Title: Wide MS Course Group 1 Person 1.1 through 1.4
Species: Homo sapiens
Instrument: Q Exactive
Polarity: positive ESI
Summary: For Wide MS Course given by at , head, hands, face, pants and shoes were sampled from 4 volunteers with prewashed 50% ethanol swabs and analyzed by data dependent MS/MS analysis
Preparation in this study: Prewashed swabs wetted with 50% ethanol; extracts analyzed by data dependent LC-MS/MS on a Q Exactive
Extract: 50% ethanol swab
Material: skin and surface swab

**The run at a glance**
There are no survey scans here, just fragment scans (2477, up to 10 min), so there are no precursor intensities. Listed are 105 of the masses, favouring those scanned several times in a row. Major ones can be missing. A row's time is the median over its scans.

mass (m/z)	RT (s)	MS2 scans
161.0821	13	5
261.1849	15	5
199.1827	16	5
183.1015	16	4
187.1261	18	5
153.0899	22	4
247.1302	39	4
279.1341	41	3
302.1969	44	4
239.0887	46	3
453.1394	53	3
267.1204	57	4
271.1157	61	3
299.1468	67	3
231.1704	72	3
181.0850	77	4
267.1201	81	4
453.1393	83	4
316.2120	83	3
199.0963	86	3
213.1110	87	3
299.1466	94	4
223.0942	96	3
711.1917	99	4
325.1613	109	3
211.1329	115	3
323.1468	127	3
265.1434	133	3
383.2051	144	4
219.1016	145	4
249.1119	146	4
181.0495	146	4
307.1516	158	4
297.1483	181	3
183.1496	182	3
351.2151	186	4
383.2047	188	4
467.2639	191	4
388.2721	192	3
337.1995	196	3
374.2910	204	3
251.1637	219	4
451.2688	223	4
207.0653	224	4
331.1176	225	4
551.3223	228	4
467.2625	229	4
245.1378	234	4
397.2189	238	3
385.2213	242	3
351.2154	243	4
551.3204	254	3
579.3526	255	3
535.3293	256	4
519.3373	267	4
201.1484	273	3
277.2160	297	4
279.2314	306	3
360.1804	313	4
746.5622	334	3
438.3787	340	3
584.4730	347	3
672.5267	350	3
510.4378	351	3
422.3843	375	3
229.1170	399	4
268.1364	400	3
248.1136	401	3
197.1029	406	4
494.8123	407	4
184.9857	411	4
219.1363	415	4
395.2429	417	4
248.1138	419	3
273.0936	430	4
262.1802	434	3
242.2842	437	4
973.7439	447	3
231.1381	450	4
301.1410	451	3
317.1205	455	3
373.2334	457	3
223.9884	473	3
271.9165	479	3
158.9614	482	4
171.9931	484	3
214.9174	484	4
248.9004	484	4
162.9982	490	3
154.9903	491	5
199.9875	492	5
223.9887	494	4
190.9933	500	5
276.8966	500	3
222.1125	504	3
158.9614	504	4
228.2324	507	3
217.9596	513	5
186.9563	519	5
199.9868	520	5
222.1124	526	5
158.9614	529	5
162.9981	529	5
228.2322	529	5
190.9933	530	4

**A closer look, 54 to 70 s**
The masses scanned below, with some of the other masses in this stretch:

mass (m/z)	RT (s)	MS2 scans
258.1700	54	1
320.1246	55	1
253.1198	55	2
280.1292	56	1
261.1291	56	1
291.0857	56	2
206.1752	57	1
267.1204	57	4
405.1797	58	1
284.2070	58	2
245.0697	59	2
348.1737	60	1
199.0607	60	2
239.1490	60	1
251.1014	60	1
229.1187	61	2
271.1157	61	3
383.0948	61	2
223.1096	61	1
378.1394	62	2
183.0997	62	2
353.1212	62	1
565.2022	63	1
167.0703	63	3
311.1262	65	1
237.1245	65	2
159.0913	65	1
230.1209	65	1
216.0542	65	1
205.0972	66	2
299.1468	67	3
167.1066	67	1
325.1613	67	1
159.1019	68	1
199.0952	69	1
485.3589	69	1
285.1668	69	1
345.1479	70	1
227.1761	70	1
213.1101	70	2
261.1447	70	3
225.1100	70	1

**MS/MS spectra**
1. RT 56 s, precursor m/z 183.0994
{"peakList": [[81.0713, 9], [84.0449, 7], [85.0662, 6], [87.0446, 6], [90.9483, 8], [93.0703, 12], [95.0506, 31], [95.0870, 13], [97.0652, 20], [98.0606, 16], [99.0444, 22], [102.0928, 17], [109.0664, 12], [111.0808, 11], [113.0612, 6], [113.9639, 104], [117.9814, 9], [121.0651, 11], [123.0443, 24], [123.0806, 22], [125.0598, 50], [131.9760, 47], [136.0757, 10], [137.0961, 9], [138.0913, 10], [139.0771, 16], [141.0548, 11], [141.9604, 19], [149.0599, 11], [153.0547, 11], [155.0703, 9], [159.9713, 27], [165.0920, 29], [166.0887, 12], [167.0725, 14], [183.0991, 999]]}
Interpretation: Low-mass fragments fit 136.0757 C8H10NO+, 125.0598 C7H9O2+, 123.0443 C7H7O2+, 111.0808 C7H11O+, 87.0446 C4H7O2+.

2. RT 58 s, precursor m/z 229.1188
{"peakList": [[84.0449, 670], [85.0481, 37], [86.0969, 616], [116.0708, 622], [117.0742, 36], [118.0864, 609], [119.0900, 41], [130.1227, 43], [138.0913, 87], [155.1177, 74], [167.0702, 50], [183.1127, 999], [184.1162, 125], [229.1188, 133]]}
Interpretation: [M+H]+ of C10H16N2O4. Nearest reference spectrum Pyroglutamylvaline, CC(C)C(NC(=O)C1CCC(=O)N1)C(=O)O; the fit is partial, so an isomer is as likely. Compound class: Organic acids and derivatives > Carboxylic acids and derivatives.
Peak formulas, by exact mass: 84.0449 = C4H6NO+ (C6H11NO3 lost); 86.0969 = C5H12N+ (C5H5NO4 lost); 116.0708 = C5H10NO2+ (C5H7NO2 lost); 118.0864 = C5H12NO2+ (C5H5NO2 lost); 138.0913 = C8H12NO+ (C2H5NO3 lost); 155.1177 = C8H15N2O+ (C2H2O3 lost); 183.1127 = C9H15N2O2+ (CH2O2 lost); 229.1188 = precursor

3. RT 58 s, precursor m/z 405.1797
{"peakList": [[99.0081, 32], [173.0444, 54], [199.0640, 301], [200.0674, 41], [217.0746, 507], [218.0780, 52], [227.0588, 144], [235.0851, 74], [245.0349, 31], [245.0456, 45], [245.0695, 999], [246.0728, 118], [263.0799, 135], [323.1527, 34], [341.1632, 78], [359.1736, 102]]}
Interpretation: Precursor loses CH2O2 to 359.1736. Tentative formulas, best first: C16H29N4O6S+, score 0.29.

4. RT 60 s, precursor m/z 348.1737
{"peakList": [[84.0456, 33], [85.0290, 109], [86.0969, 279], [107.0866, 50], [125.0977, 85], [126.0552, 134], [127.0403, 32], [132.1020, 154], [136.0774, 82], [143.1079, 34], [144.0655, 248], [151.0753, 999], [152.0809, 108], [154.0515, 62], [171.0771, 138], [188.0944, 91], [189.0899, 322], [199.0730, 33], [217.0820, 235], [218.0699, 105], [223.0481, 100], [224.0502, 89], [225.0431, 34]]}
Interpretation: Low-mass fragments fit 144.0655 C6H10NO3+, 132.1020 C6H14NO2+, 126.0552 C6H8NO2+, 86.0969 C5H12N+, 85.0290 C4H5O2+. Often a marker: 86.0969 (leucine or isoleucine immonium); isomers are possible.

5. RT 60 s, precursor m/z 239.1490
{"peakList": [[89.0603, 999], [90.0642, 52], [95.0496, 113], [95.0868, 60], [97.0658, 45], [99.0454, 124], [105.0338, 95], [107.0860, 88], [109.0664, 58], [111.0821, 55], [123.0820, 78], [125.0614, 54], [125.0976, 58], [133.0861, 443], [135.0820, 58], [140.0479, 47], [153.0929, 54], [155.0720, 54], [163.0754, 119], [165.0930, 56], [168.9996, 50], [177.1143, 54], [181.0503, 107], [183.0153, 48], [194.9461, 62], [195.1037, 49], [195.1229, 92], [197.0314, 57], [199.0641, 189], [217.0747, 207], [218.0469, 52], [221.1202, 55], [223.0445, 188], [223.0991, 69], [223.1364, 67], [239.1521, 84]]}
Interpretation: Tentatively pentaethylene glycol, OCCOCCOCCOCCOCCO or a related isomer (C10H22O6, [M+H]+). Confidence 0.65.
Peak formulas, by exact mass: 89.0603 = C4H9O2+ (C6H14O4 lost); 95.0496 = C6H7O+; 97.0658 = C6H9O+; 105.0338 = C7H5O+; 107.0860 = C8H11+; 133.0861 = C6H13O3+ (C4H10O3 lost); 195.1229 = C8H19O5+ (C2H4O lost)
Chance of each structure for C10H22O6 [M+H]+: pentaethylene glycol, OCCOCCOCCOCCOCCO 0.43; other 0.57

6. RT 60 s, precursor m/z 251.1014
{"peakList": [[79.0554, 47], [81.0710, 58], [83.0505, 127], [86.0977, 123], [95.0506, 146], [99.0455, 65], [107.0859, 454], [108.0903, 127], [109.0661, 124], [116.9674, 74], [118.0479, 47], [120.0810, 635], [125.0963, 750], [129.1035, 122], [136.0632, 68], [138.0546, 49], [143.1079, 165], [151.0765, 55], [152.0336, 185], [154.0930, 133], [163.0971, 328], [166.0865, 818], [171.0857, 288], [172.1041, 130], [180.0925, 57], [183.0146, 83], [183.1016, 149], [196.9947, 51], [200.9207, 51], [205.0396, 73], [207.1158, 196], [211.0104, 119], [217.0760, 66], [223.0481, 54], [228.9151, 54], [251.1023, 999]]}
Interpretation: Appears at about the same time as scan 2, and together they fit one molecule, C10H16N2O4, as [M+H]+ there and [M+Na]+ here. From this scan alone: Low-mass fragments fit 120.0810 C8H10N+, 107.0859 C8H11+. Often a marker: 120.0810 (phenylalanine immonium); isomers are possible.

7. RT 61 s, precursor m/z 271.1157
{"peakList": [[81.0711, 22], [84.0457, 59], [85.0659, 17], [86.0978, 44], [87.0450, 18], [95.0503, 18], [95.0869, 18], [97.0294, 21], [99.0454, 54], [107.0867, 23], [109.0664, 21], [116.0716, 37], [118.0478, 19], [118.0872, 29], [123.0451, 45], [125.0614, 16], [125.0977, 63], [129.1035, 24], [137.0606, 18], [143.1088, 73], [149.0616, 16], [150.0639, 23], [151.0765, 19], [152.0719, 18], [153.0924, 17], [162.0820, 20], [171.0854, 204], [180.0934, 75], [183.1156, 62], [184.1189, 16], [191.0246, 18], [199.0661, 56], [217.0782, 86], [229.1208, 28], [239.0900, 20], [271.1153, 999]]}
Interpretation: Low-mass fragments fit 118.0872 C5H12NO2+.

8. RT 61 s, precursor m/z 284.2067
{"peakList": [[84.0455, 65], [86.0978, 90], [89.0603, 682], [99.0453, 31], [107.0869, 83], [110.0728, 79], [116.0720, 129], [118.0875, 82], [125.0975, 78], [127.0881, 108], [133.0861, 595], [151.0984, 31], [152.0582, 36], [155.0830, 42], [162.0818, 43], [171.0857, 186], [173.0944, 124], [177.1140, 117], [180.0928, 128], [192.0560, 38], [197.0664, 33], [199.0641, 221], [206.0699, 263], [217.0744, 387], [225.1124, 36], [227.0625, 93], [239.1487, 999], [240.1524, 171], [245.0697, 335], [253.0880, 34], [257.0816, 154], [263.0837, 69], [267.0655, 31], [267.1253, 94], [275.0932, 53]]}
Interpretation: Ion formula C12H30NO6+; adduct and structure open. A better scan would help confirm this.

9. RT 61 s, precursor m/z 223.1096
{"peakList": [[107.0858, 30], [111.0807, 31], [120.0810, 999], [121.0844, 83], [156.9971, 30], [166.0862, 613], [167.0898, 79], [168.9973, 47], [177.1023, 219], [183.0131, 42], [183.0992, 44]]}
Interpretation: Tentatively Glycyl-phenylalanine, NCC(=O)NC(Cc1ccccc1)C(=O)O or a related isomer (C11H14N2O3, [M+H]+). Confidence 0.52.
Peak formulas, by exact mass: 120.0810 = C8H10N+ (C3H5NO3 lost); 166.0862 = C9H12NO2+ (C2H3NO lost); 177.1023 = C10H13N2O+ (CH2O2 lost)
Chance of each structure for C11H14N2O3 [M+H]+: Glycyl-phenylalanine, NCC(=O)NC(Cc1ccccc1)C(=O)O 0.11; other 0.89

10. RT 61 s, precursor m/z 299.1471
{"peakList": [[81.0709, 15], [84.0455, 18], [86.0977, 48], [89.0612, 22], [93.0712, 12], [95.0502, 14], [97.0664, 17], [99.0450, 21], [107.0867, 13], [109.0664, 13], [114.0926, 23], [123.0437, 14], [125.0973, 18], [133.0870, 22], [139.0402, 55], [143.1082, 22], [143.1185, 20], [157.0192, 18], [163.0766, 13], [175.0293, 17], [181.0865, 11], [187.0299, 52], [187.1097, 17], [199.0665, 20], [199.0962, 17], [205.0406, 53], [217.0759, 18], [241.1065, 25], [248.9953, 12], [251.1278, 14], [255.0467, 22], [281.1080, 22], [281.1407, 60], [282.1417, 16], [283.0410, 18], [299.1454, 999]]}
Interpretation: Low-mass fragments fit 143.1185 C7H15N2O+, 99.0450 C5H7O2+.

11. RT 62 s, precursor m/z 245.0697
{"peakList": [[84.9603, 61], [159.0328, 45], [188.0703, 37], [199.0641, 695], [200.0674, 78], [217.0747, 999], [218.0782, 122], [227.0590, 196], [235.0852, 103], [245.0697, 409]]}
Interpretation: Reads as metal adduct ion. Confidence 0.85.

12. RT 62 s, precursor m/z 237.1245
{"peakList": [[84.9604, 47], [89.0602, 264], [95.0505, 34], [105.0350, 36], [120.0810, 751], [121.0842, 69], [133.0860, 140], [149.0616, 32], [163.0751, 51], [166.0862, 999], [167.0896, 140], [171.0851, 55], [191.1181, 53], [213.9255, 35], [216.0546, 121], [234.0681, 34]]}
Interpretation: Ion formula C12H17N2O3+; adduct and structure open. Confidence 1.00. Likely class: Carboxylic acids and derivatives.
Peak formulas, by exact mass: 120.0810 = C8H10N+ (C4H7NO3 lost); 163.0751 = C10H11O2+ (C2H6N2O lost); 166.0862 = C9H12NO2+ (C3H5NO lost); 191.1181 = C11H15N2O+ (CH2O2 lost)
Chance of each structure for C12H16N2O3 [M+H]+: Ala-phe, CC(N)C(=O)NC(Cc1ccccc1)C(=O)O 0.29; 2-(ethylcarbamoylamino)-3-phenylpropanoic acid, CCNC(=O)NC(Cc1ccccc1)C(=O)O 0.08; beta-Ala-Phe, NCCC(=O)NC(Cc1ccccc1)C(=O)O 0.03; other 0.60

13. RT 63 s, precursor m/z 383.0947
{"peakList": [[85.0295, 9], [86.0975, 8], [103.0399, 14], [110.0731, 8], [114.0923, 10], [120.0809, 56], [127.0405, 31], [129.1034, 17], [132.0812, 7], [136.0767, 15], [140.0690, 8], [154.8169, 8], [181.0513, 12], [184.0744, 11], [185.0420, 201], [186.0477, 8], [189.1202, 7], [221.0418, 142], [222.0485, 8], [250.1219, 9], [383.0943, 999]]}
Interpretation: Precursor loses C6H10O5 to 221.0418. Low-mass fragments fit 120.0809 C8H10N+, 114.0923 C6H12NO+. Often a marker: 120.0809 (phenylalanine immonium); isomers are possible.

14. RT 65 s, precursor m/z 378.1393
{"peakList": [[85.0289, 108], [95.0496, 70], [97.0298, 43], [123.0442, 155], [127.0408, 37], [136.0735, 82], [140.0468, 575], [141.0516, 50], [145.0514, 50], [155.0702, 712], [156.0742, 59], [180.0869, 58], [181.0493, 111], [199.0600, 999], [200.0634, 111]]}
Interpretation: [M+NH4]+ of C15H20O10: Glucosyringic acid, COc1cc(C(=O)O)cc(OC)c1OC1OC(CO)C(O)C(O)C1O, or an isomer much like it. Confidence 0.94. Likely class: Tannins.
Peak formulas, by exact mass: 85.0289 = C4H5O2+; 95.0496 = C6H7O+; 123.0442 = C7H7O2+; 140.0468 = C7H8O3+•; 155.0702 = C8H11O3+; 180.0869 = C6H14NO5+ (C9H10O5 lost); 181.0493 = C9H9O4+ (C6H15NO6 lost); 199.0600 = C9H11O5+ (C6H13NO5 lost)
Chance of each structure for C15H20O10 [M+NH4]+: Glucosyringic acid, COc1cc(C(=O)O)cc(OC)c1OC1OC(CO)C(O)C(O)C1O 0.40; Benzoic acid + 1O, 2MeO, O-Hex, COc1cc(C(=O)OC2OC(CO)C(O)C(O)C2O)cc(OC)c1O 0.12; other 0.48

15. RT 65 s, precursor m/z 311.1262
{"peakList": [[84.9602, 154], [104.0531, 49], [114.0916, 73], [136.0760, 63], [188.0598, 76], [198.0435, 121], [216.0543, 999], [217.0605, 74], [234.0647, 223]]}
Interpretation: Low-mass fragments fit 136.0760 C8H10NO+, 114.0916 C6H12NO+.

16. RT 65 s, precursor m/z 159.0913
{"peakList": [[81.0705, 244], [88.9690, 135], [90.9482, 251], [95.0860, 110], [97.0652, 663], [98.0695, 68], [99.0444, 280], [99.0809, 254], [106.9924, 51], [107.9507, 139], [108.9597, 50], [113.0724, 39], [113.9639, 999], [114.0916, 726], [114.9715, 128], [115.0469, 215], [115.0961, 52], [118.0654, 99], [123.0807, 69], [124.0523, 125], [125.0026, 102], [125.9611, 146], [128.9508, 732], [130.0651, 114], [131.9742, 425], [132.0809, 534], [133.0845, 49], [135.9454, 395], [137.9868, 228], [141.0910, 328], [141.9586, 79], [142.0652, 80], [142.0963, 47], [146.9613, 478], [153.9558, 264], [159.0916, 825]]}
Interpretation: Ion formula probably C10H11N2+. This spectrum alone may not be enough to confirm it. Some main peaks are unassigned, so the spectrum may be mixed.

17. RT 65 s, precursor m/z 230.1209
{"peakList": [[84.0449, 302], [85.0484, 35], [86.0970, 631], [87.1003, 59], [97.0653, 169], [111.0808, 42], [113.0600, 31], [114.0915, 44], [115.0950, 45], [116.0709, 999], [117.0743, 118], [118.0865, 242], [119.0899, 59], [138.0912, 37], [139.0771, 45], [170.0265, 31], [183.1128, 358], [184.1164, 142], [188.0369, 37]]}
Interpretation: Tentatively Pyroglutamylvaline, CC(C)C(NC(=O)C1CCC(=O)N1)C(=O)O or a related isomer (C10H16N2O4, [M+H]+). Confidence 0.57. Likely class: Carboxylic acids and derivatives. The selected precursor is its M+1 isotope peak.

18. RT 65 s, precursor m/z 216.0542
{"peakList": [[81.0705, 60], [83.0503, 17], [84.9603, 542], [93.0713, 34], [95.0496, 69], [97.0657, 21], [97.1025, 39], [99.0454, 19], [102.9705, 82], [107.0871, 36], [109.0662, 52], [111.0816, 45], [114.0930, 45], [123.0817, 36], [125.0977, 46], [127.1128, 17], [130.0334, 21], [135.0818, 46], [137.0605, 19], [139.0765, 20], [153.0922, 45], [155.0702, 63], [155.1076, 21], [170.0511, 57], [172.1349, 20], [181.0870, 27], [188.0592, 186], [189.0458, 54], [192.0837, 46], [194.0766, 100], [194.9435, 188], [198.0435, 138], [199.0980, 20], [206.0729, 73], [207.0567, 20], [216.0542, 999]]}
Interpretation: Precursor loses H2O to 198.0435, CO to 188.0592. Low-mass fragments fit 95.0496 C6H7O+, 81.0705 C6H9+.

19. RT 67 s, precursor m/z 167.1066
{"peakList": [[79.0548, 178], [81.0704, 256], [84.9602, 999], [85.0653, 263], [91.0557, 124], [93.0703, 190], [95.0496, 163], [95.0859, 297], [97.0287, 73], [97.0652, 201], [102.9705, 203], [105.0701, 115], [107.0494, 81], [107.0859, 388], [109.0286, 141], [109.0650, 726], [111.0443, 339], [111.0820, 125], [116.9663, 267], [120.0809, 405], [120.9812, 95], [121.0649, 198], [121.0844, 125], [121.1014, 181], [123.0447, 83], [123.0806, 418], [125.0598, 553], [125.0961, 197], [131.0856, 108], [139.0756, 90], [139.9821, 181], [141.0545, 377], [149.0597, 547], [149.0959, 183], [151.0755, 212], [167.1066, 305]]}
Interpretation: Precursor loses C3H6 to 125.0598, C2H6O to 121.0649, C4H8 to 111.0443, C2H4O2 to 107.0859. Low-mass fragments fit 125.0598 C7H9O2+, 123.0447 C7H7O2+, 121.1014 C9H13+, 121.0649 C8H9O+, 120.0809 C8H10N+, 111.0443 C6H7O2+, 109.0650 C7H9O+, 109.0286 C6H5O2+, 107.0859 C8H11+, 107.0494 C7H7O+, 105.0701 C8H9+, 97.0652 C6H9O+, 97.0287 C5H5O2+, 95.0859 C7H11+, 95.0496 C6H7O+, 93.0703 C7H9+, 85.0653 C5H9O+, 81.0704 C6H9+, 79.0548 C6H7+. Often a marker: 120.0809 (phenylalanine immonium); isomers are possible.

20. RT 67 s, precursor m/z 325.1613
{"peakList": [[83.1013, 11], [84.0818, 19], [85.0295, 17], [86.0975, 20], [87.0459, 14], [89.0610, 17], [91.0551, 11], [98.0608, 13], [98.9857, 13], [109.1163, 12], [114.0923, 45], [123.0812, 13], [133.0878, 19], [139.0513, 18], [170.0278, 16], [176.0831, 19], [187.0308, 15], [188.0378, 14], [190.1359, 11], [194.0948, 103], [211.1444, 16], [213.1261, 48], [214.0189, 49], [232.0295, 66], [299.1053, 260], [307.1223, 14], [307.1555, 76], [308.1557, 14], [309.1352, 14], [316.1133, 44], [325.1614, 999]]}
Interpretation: Ion formula probably C15H26NaO6+. This spectrum alone may not be enough to confirm it.

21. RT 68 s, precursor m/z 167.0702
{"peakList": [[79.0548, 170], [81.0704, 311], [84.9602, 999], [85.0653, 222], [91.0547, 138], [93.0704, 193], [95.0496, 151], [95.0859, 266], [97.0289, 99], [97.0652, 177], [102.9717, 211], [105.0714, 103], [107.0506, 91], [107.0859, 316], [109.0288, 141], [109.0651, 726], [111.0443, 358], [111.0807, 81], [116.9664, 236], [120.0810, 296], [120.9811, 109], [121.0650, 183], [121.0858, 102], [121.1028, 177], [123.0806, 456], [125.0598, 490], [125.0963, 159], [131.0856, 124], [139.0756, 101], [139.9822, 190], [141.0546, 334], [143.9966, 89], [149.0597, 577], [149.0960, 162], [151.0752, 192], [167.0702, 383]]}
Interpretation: Precursor loses H2O to 149.0597, C2H2O to 125.0598, C2H2O3 to 93.0704, C3H2O3 to 81.0704. Low-mass fragments fit 125.0598 C7H9O2+, 121.0650 C8H9O+, 111.0807 C7H11O+, 111.0443 C6H7O2+, 109.0651 C7H9O+, 109.0288 C6H5O2+, 107.0859 C8H11+, 97.0652 C6H9O+, 97.0289 C5H5O2+, 95.0859 C7H11+, 95.0496 C6H7O+, 93.0704 C7H9+, 91.0547 C7H7+, 85.0653 C5H9O+, 81.0704 C6H9+, 79.0548 C6H7+.

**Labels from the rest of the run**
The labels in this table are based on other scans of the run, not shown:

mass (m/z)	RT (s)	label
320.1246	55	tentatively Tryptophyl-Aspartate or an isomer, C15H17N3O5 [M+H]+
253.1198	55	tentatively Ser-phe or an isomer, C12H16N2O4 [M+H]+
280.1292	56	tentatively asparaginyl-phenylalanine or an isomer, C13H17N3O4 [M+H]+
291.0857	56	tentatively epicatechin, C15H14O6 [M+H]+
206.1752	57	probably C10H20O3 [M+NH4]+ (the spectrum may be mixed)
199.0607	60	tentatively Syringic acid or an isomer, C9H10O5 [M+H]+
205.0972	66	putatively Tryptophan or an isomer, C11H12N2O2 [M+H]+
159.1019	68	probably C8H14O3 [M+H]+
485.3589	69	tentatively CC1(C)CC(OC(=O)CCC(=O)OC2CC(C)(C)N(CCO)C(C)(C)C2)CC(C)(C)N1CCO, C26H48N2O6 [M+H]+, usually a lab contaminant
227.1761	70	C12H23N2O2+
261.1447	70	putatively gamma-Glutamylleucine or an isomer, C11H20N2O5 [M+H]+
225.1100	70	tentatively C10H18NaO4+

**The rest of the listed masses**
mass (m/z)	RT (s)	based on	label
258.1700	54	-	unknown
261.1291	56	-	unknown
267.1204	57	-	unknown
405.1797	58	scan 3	unknown
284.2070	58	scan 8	probably C12H30NO6+
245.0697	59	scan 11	probably a metal adduct ion
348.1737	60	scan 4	unknown
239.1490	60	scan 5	tentatively pentaethylene glycol or an isomer, C10H22O6 [M+H]+, usually a lab contaminant
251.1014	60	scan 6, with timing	probably [M+Na]+ of the molecule that gives 229.1187 (tentatively Pyroglutamylvaline or an isomer)
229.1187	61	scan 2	tentatively Pyroglutamylvaline or an isomer, C10H16N2O4 [M+H]+
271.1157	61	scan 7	unknown
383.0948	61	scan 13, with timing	probably [M+Na]+ of the molecule that gives 378.1394 (Glucosyringic acid or an isomer)
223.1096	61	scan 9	tentatively Glycyl-phenylalanine or an isomer, C11H14N2O3 [M+H]+
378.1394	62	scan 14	Glucosyringic acid or an isomer, C15H20O10 [M+NH4]+
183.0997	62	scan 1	unknown
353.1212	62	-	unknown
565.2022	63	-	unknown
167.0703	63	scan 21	unknown
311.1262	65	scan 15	unknown
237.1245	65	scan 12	C12H17N2O3+
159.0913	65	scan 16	tentatively C10H11N2+ (the spectrum may be mixed)
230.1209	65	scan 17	perhaps an isotope peak of C10H17N2O4+
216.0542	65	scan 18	unknown
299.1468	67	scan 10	unknown
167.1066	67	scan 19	unknown
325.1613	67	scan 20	tentatively C15H26NaO6+
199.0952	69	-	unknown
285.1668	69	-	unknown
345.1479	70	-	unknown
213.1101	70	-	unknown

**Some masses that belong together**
- At 61 s, 2 masses probably come from one molecule, tentatively Pyroglutamylvaline or an isomer (C10H16N2O4): 229.1187 [M+H]+ and 251.1014 [M+Na]+.
- At 62 s, 2 masses probably come from one molecule, Glucosyringic acid or an isomer (C15H20O10): 378.1394 [M+NH4]+ and 383.0948 [M+Na]+.